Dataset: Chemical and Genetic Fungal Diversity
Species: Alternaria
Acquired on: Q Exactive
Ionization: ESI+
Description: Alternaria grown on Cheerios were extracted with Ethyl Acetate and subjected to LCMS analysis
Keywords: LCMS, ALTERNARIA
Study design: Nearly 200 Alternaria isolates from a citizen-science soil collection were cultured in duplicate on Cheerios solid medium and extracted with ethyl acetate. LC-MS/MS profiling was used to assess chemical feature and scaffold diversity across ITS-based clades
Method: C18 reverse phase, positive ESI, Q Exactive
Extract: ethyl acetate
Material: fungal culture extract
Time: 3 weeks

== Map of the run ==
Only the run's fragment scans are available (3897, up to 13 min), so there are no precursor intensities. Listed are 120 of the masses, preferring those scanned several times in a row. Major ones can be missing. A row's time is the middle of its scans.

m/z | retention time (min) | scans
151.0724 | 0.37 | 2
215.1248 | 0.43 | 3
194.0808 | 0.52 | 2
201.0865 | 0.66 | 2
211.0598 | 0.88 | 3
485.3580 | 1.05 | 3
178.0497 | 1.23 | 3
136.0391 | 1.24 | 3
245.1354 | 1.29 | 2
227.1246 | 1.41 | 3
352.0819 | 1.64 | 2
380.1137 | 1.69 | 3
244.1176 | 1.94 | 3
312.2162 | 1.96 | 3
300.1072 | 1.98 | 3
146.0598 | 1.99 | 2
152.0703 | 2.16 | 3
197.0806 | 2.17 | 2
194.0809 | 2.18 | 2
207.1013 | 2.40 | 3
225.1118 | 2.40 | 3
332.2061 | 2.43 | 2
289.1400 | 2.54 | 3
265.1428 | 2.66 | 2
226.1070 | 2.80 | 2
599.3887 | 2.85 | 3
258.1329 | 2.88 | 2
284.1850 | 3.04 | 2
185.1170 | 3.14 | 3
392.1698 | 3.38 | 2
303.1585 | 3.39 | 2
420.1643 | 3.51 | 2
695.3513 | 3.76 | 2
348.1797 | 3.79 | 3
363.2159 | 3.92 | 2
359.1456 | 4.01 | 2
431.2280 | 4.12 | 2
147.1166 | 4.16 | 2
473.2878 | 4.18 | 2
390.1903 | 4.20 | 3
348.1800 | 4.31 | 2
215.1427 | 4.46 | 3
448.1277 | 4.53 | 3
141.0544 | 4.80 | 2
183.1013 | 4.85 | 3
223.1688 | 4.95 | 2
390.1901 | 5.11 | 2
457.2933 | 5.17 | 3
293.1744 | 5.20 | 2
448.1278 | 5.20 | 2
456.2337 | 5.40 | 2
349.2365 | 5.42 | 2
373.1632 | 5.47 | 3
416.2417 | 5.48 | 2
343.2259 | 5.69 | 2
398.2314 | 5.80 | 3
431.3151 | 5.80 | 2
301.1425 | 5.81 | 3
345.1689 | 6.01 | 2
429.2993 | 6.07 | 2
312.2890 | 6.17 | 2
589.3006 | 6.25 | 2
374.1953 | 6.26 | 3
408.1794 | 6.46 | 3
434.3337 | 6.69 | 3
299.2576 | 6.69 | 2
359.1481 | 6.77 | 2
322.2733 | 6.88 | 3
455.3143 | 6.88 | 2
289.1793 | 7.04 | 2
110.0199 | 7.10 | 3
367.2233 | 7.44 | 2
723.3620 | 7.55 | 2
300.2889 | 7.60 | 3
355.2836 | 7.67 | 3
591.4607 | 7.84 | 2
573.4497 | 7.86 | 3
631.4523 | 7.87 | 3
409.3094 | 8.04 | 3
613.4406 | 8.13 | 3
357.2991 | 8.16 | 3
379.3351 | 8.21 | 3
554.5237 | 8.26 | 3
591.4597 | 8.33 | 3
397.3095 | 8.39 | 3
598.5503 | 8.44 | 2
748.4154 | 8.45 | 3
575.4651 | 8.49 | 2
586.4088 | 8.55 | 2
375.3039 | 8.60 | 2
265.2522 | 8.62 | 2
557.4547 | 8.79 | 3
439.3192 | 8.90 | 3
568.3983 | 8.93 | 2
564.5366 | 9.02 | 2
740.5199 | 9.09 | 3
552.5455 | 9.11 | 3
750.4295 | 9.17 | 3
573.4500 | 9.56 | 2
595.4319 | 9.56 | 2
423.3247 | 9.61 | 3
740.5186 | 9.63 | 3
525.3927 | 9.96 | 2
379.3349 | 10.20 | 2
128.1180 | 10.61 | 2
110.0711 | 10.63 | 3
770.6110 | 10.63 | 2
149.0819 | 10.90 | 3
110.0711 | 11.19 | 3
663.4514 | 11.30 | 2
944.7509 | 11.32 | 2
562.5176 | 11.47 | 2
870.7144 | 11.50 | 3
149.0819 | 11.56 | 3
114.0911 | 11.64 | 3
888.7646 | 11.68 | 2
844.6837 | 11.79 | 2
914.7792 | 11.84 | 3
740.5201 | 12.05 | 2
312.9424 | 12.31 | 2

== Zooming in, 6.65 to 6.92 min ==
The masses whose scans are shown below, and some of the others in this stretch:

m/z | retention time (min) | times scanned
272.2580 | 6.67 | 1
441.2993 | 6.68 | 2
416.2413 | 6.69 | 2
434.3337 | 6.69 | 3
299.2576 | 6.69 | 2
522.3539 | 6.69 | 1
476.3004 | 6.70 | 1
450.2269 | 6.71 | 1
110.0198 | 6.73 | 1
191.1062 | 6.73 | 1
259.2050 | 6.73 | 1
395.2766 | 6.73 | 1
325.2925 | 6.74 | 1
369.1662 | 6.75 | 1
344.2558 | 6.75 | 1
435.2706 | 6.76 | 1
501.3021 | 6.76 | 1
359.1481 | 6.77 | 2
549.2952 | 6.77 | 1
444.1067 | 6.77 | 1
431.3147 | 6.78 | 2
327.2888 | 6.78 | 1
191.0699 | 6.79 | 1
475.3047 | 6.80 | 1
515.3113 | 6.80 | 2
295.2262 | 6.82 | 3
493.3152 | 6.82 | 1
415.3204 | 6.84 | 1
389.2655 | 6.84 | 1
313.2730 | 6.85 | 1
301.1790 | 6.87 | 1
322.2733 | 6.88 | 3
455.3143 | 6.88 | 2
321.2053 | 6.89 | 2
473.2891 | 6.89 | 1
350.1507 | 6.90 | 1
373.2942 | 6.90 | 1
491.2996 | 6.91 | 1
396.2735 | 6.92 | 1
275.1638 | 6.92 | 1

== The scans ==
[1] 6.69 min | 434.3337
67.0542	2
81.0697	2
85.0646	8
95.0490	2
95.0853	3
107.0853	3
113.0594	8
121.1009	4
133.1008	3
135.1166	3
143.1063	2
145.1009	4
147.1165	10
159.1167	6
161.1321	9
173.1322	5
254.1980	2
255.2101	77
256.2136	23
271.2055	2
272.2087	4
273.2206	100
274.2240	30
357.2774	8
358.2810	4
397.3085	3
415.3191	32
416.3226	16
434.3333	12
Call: Fragments with one fitting formula: 161.1321 C12H17+, 159.1167 C12H15+, 113.0594 C6H9O2+, 85.0646 C5H9O+.

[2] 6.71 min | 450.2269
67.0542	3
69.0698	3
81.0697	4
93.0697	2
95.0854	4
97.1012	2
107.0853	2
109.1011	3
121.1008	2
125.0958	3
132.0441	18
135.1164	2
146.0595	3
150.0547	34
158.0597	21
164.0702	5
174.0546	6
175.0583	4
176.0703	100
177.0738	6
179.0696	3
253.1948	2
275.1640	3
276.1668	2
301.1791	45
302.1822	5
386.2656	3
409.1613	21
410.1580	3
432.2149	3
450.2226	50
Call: Best ion formula, uncertain: C27H32NO5+. Confidence 0.57.
Peak assignments: 81.0697 = C6H9+ | 95.0854 = C7H11+ | 132.0441 = C8H6NO+ | 150.0547 = C8H8NO2+ | 158.0597 = C10H8NO+ | 164.0702 = C9H10NO2+ | 174.0546 = C10H8NO2+ | 176.0703 = C10H10NO2+ | 301.1791 = C19H25O3+ loss of C8H7NO2 | 450.2226 = C27H32NO5+ precursor

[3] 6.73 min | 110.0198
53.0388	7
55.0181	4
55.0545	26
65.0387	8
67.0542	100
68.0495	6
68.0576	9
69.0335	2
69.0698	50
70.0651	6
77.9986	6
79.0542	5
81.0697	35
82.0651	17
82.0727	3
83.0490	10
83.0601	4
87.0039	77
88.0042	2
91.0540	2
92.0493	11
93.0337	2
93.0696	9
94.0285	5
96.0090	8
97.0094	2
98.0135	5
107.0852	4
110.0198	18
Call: Fragments with one fitting formula: 65.0387 C5H5+.

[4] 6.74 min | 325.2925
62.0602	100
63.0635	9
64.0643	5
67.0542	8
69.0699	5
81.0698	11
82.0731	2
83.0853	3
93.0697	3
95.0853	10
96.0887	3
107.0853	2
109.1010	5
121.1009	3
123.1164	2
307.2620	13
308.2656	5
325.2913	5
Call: Likely the lipid NAE 18:2 (C20H37NO2, [M+H]+). The selected precursor is its M+1 isotope peak. Confidence 0.77.

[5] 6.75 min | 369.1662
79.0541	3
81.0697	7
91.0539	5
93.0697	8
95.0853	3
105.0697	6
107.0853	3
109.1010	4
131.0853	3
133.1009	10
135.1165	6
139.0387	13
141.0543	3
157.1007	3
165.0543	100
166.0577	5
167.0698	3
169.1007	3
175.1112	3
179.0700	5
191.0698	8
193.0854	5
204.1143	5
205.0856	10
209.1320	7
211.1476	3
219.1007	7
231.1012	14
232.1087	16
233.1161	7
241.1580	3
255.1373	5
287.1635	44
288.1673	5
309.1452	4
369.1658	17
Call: Likely formula C20H26O5 ([M+Na]+, ion C20H26NaO5+). Confidence 0.79.
Peak assignments: 81.0697 = C6H9+ | 91.0539 = C7H7+ | 93.0697 = C7H9+ | 105.0697 = C8H9+ | 109.1010 = C8H13+ | 135.1165 = C10H15+ | 139.0387 = C7H7O3+ | 165.0543 = C9H9O3+ | 179.0700 = C10H11O3+ loss of C10H15NaO2 | 191.0698 = C11H11O3+ loss of C9H15NaO2 | 193.0854 = C11H13O3+ loss of C9H13NaO2 | 205.0856 = C12H13O3+ loss of C8H13NaO2 | 209.1320 = C16H17+ loss of C4H9NaO5 | 219.1007 = C13H15O3+ loss of C7H11NaO2 | 231.1012 = C14H15O3+ loss of C6H11NaO2 | 232.1087 = C14H16O3+• | 233.1161 = C14H17O3+ loss of C6H9NaO2 | 255.1373 = C17H19O2+ loss of C3H7NaO3 | 287.1635 = C18H23O3+ loss of C2H3NaO2 | 369.1658 = C20H26NaO5+ precursor
Chance of each structure for C20H26O5 [M+Na]+: 0.09 COc1cc(C2C(C)C=CC3CCCCC32)oc(=O)c1COC(C)=O (in silico) | 0.03 CC=CC=CCCCCC=Cc1cc(OC)c(COC(C)=O)c(=O)o1 (in silico) | 0.88 none of these

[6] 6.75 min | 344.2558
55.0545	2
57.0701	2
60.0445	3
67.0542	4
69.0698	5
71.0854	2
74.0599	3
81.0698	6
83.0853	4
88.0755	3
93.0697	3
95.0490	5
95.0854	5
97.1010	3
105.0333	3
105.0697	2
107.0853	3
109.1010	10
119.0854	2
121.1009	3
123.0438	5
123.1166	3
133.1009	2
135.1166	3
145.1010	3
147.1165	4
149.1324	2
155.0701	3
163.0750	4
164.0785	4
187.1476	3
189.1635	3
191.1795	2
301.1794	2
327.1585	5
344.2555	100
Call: A weak lead: NAE 18:3, C20H35NO2, [M+Na]+. Another ion of the same compound would help confirm this. Confidence 0.66.
Peak assignments: 55.0545 = C4H7+ | 57.0701 = C4H9+ | 60.0445 = C2H6NO+ | 67.0542 = C5H7+ | 69.0698 = C5H9+ | 71.0854 = C5H11+ | 74.0599 = C3H8NO+ | 81.0698 = C6H9+ | 83.0853 = C6H11+ | 88.0755 = C4H10NO+ | 93.0697 = C7H9+ | 95.0490 = C6H7O+ | 95.0854 = C7H11+ | 97.1010 = C7H13+ | 105.0333 = C7H5O+ | 105.0697 = C8H9+ | 107.0853 = C8H11+ | 109.1010 = C8H13+ | 119.0854 = C9H11+ | 123.0438 = C7H7O2+ | 123.1166 = C9H15+ | 135.1166 = C10H15+ | 145.1010 = C11H13+ | 149.1324 = C11H17+ loss of C9H18NNaO2 | 163.0750 = C10H11O2+ | 187.1476 = C14H19+ | 189.1635 = C14H21+ loss of C6H14NNaO2 | 191.1795 = C14H23+ loss of C6H12NNaO2 | 344.2555 = C20H35NNaO2+ precursor

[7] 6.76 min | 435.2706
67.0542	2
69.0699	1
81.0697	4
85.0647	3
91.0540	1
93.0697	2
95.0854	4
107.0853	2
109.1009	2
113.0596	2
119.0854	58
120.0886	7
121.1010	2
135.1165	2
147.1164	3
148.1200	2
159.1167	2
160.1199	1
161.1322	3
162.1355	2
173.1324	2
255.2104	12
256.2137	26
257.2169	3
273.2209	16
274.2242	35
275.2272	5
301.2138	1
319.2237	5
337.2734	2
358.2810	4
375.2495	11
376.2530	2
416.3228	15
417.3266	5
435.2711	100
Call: Composition C23H40NaO6+; not identified further. This scan alone may not settle the call.

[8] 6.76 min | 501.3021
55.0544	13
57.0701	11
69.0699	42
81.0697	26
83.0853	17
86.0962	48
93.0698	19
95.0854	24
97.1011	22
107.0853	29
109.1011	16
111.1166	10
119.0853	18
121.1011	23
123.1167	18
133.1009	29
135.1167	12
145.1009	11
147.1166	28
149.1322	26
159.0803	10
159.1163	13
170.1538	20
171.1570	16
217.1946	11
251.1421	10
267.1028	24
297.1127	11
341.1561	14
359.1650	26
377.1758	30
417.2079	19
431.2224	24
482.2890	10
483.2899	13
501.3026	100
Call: Fragments with one fitting formula: 170.1538 C10H20NO+, 159.1163 C12H15+, 149.1322 C11H17+, 145.1009 C11H13+, 135.1167 C10H15+, 123.1167 C9H15+, 119.0853 C9H11+, 111.1166 C8H15+, 109.1011 C8H13+, 107.0853 C8H11+, 97.1011 C7H13+, 95.0854 C7H11+, 93.0698 C7H9+, 86.0962 C5H12N+, 83.0853 C6H11+, 81.0697 C6H9+, 69.0699 C5H9+, 57.0701 C4H9+, 55.0544 C4H7+.

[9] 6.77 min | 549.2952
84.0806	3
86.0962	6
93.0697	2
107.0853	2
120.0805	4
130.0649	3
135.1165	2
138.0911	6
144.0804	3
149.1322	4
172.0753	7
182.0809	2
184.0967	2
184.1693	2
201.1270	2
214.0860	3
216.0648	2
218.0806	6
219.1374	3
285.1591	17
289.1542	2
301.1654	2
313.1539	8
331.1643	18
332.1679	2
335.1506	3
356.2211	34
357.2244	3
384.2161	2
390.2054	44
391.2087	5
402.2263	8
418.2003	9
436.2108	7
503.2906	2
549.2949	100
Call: Ion C32H41N2O6+; neutral C32H40N2O6, RDBE 14; structure open.
Peak assignments: 84.0806 = C5H10N+ | 86.0962 = C5H12N+ | 93.0697 = C7H9+ | 107.0853 = C8H11+ | 120.0805 = C8H10N+ | 130.0649 = C9H8N+ | 135.1165 = C10H15+ | 138.0911 = C8H12NO+ | 144.0804 = C10H10N+ | 149.1322 = C11H17+ | 172.0753 = C11H10NO+ | 182.0809 = C9H12NO3+ | 184.1693 = C11H22NO+ | 201.1270 = C14H17O+ | 214.0860 = C13H12NO2+ | 216.0648 = C12H10NO3+ | 218.0806 = C12H12NO3+ | 219.1374 = C14H19O2+ | 285.1591 = C17H21N2O2+ | 289.1542 = C16H21N2O3+ | 313.1539 = C18H21N2O3+ | 331.1643 = C18H23N2O4+ | 356.2211 = C22H30NO3+ loss of C10H11NO3 | 384.2161 = C23H30NO4+ loss of C9H11NO2 | 390.2054 = C25H28NO3+ loss of C7H13NO3 | 402.2263 = C23H32NO5+ loss of C9H9NO | 418.2003 = C26H28NO4+ loss of C6H13NO2 | 436.2108 = C26H30NO5+ loss of C6H11NO | 503.2906 = C31H39N2O4+ loss of CH2O2 | 549.2949 = C32H41N2O6+ precursor

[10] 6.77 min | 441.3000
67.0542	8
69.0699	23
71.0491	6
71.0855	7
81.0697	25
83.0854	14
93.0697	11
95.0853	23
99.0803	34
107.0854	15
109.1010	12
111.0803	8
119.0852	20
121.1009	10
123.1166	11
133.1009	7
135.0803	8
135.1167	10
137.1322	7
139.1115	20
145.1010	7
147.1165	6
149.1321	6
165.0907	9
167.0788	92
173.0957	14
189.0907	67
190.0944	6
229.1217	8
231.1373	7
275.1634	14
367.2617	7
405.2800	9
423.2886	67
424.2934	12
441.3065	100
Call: Mass differences fit H2O to 423.2886. Fragments with one fitting formula: 149.1321 C11H17+, 145.1010 C11H13+, 139.1115 C9H15O+, 137.1322 C10H17+, 135.1167 C10H15+, 135.0803 C9H11O+, 123.1166 C9H15+, 119.0852 C9H11+, 111.0803 C7H11O+, 109.1010 C8H13+, 107.0854 C8H11+, 99.0803 C6H11O+, 95.0853 C7H11+, 93.0697 C7H9+, 83.0854 C6H11+, 81.0697 C6H9+, 71.0855 C5H11+, 71.0491 C4H7O+, 69.0699 C5H9+, 67.0542 C5H7+.

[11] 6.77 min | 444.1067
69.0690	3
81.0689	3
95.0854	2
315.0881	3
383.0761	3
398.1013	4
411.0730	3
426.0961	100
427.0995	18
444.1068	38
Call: Likely formula C25H17NO7 ([M+H]+, ion C25H18NO7+). Confidence 0.74.
Peak assignments: 398.1013 = C24H16NO5+ loss of CH2O2 | 426.0961 = C25H16NO6+ loss of H2O | 444.1068 = C25H18NO7+ precursor
Chance of each structure for C25H17NO7 [M+H]+: 0.35 COc1ccc2c3c(n(-c4ccc(O)c(C(=O)O)c4)c(=O)c2c1OC)-c1ccccc1C3=O | 0.65 none of these

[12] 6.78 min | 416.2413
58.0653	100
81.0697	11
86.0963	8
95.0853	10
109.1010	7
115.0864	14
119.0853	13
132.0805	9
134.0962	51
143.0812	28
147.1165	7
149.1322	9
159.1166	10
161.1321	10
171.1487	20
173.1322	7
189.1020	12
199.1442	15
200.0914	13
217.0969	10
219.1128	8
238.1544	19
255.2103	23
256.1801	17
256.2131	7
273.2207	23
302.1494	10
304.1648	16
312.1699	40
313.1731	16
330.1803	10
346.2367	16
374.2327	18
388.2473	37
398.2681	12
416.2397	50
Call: Composition C24H34NO5+; not identified further. This scan alone may not settle the call. Confidence 0.96.
Peak assignments: 58.0653 = C3H8N+ | 81.0697 = C6H9+ | 86.0963 = C5H12N+ | 95.0853 = C7H11+ | 109.1010 = C8H13+ | 119.0853 = C9H11+ | 132.0805 = C9H10N+ | 134.0962 = C9H12N+ | 149.1322 = C11H17+ | 159.1166 = C12H15+ | 161.1321 = C12H17+ | 173.1322 = C13H17+ | 200.0914 = C9H14NO4+ | 255.2103 = C19H27+ loss of C5H7NO5 | 273.2207 = C19H29O+ loss of C5H5NO4 | 346.2367 = C21H32NO3+ loss of C3H2O2 | 374.2327 = C22H32NO4+ loss of C2H2O | 388.2473 = C23H34NO4+ loss of CO | 416.2397 = C24H34NO5+ precursor

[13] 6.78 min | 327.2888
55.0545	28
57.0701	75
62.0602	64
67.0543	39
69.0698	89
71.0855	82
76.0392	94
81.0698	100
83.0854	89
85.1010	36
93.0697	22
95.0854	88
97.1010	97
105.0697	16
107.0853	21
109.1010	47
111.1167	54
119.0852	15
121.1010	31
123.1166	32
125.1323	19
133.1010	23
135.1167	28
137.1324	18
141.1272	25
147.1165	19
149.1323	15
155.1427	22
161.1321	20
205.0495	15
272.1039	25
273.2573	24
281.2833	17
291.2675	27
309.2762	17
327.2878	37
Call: Composition C20H39O3+; not identified further. Confidence 0.97.
Peak assignments: 55.0545 = C4H7+ | 57.0701 = C4H9+ | 67.0543 = C5H7+ | 69.0698 = C5H9+ | 71.0855 = C5H11+ | 81.0698 = C6H9+ | 83.0854 = C6H11+ | 85.1010 = C6H13+ | 93.0697 = C7H9+ | 95.0854 = C7H11+ | 97.1010 = C7H13+ | 105.0697 = C8H9+ | 107.0853 = C8H11+ | 109.1010 = C8H13+ | 111.1167 = C8H15+ | 119.0852 = C9H11+ | 123.1166 = C9H15+ | 125.1323 = C9H17+ | 135.1167 = C10H15+ | 137.1324 = C10H17+ loss of C10H22O3 | 141.1272 = C9H17O+ loss of C11H22O2 | 149.1323 = C11H17+ | 155.1427 = C10H19O+ loss of C10H20O2 | 161.1321 = C12H17+ | 273.2573 = C20H33+ loss of 3 H2O | 281.2833 = C19H37O+ loss of CH2O2 | 291.2675 = C20H35O+ loss of 2 H2O | 327.2878 = C20H39O3+ precursor

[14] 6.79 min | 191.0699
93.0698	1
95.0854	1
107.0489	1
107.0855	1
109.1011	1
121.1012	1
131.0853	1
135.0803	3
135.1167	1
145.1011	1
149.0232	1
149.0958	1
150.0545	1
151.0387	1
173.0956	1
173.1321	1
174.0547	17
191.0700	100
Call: Reads as calcium adduct ion (CaC5H15N2O3+). Confidence 0.57.

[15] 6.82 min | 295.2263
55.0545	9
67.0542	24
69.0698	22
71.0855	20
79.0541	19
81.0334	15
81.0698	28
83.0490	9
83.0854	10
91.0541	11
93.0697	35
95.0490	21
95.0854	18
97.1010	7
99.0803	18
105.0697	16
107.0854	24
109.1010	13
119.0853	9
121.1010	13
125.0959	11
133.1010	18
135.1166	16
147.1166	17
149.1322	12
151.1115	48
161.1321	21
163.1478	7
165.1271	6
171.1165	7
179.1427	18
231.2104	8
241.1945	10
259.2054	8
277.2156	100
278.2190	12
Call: A weak lead: FA 18:3;O, C18H30O3, [M+H]+. Confidence 0.56.
Peak assignments: 55.0545 = C4H7+ | 67.0542 = C5H7+ | 69.0698 = C5H9+ | 71.0855 = C5H11+ | 79.0541 = C6H7+ | 81.0334 = C5H5O+ | 81.0698 = C6H9+ | 83.0490 = C5H7O+ | 83.0854 = C6H11+ | 91.0541 = C7H7+ | 93.0697 = C7H9+ | 95.0490 = C6H7O+ | 95.0854 = C7H11+ | 97.1010 = C7H13+ loss of C11H18O3 | 99.0803 = C6H11O+ loss of C12H20O2 | 105.0697 = C8H9+ loss of C10H22O3 | 107.0854 = C8H11+ loss of C10H20O3 | 109.1010 = C8H13+ loss of C10H18O3 | 119.0853 = C9H11+ loss of C9H20O3 | 125.0959 = C8H13O+ loss of C10H18O2 | 135.1166 = C10H15+ loss of C8H16O3 | 149.1322 = C11H17+ loss of C7H14O3 | 151.1115 = C10H15O+ loss of C8H16O2 | 161.1321 = C12H17+ loss of C6H14O3 | 163.1478 = C12H19+ loss of C6H12O3 | 165.1271 = C11H17O+ loss of C7H14O2 | 179.1427 = C12H19O+ loss of C6H12O2 | 231.2104 = C17H27+ loss of CH2O2 + H2O | 241.1945 = C18H25+ loss of 3 H2O | 259.2054 = C18H27O+ loss of 2 H2O | 277.2156 = C18H29O2+ loss of H2O

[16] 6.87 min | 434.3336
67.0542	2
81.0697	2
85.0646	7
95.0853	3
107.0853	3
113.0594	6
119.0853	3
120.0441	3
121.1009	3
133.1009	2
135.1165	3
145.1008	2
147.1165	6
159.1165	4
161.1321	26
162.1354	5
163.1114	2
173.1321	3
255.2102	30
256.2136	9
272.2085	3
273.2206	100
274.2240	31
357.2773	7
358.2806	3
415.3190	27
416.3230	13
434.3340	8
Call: Fragments with one fitting formula: 161.1321 C12H17+, 113.0594 C6H9O2+, 85.0646 C5H9O+.

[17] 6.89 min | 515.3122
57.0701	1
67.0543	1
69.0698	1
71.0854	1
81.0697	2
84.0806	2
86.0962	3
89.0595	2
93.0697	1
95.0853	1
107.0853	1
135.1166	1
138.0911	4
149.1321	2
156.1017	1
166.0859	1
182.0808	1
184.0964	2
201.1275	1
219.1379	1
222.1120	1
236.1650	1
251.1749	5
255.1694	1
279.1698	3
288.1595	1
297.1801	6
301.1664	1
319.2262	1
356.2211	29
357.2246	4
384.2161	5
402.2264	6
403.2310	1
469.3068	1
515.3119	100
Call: Likely formula C29H42N2O6 ([M+H]+, ion C29H43N2O6+). Confidence 0.79.
Peak assignments: 81.0697 = C6H9+ | 84.0806 = C5H10N+ | 86.0962 = C5H12N+ | 135.1166 = C10H15+ | 138.0911 = C8H12NO+ | 149.1321 = C11H17+ | 182.0808 = C9H12NO3+ | 184.0964 = C9H14NO3+ | 251.1749 = C14H23N2O2+ | 279.1698 = C15H23N2O3+ | 297.1801 = C15H25N2O4+ | 356.2211 = C22H30NO3+ loss of C7H13NO3 | 384.2161 = C23H30NO4+ loss of C6H13NO2 | 402.2264 = C23H32NO5+ loss of C6H11NO | 515.3119 = C29H43N2O6+ precursor

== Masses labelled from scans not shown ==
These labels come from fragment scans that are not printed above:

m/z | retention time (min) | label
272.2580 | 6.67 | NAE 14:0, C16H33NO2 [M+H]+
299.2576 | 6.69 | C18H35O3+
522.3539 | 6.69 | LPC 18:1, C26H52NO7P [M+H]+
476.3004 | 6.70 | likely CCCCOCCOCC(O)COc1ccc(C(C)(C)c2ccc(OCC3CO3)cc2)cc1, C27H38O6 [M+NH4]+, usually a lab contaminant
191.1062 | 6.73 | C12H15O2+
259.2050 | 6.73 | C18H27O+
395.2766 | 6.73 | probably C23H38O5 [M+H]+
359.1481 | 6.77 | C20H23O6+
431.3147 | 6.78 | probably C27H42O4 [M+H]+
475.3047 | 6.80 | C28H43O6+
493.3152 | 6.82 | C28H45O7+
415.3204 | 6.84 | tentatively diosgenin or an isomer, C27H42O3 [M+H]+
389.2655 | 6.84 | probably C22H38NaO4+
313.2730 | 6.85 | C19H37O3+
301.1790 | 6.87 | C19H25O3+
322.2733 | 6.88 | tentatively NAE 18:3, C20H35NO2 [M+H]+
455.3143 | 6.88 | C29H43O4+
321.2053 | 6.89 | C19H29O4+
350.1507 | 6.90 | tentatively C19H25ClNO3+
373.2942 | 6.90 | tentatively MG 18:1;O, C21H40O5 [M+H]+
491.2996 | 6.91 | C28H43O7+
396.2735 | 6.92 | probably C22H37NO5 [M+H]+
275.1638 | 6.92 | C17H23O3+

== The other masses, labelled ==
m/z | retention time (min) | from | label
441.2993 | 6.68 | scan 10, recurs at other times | unknown (perhaps background, or a peak's tail)
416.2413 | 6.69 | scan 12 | probably C24H34NO5+
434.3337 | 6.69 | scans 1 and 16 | unknown
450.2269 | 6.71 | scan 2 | tentatively C27H32NO5+
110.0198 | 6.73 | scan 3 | unknown
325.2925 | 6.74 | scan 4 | perhaps an isotope peak of C20H38NO2+
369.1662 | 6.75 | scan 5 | probably C20H26O5 [M+Na]+
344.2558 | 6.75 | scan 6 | tentatively NAE 18:3, C20H35NO2 [M+Na]+
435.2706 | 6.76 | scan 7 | probably C23H40NaO6+
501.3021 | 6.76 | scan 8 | unknown
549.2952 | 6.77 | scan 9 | C32H41N2O6+
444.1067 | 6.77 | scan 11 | probably C25H17NO7 [M+H]+
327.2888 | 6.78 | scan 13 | C20H39O3+
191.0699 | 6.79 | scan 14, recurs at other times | probably a calcium adduct ion (perhaps background, or a peak's tail)
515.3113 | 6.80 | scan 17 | probably C29H42N2O6 [M+H]+
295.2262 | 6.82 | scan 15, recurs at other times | tentatively FA 18:3;O, C18H30O3 [M+H]+ (perhaps background, or a peak's tail)
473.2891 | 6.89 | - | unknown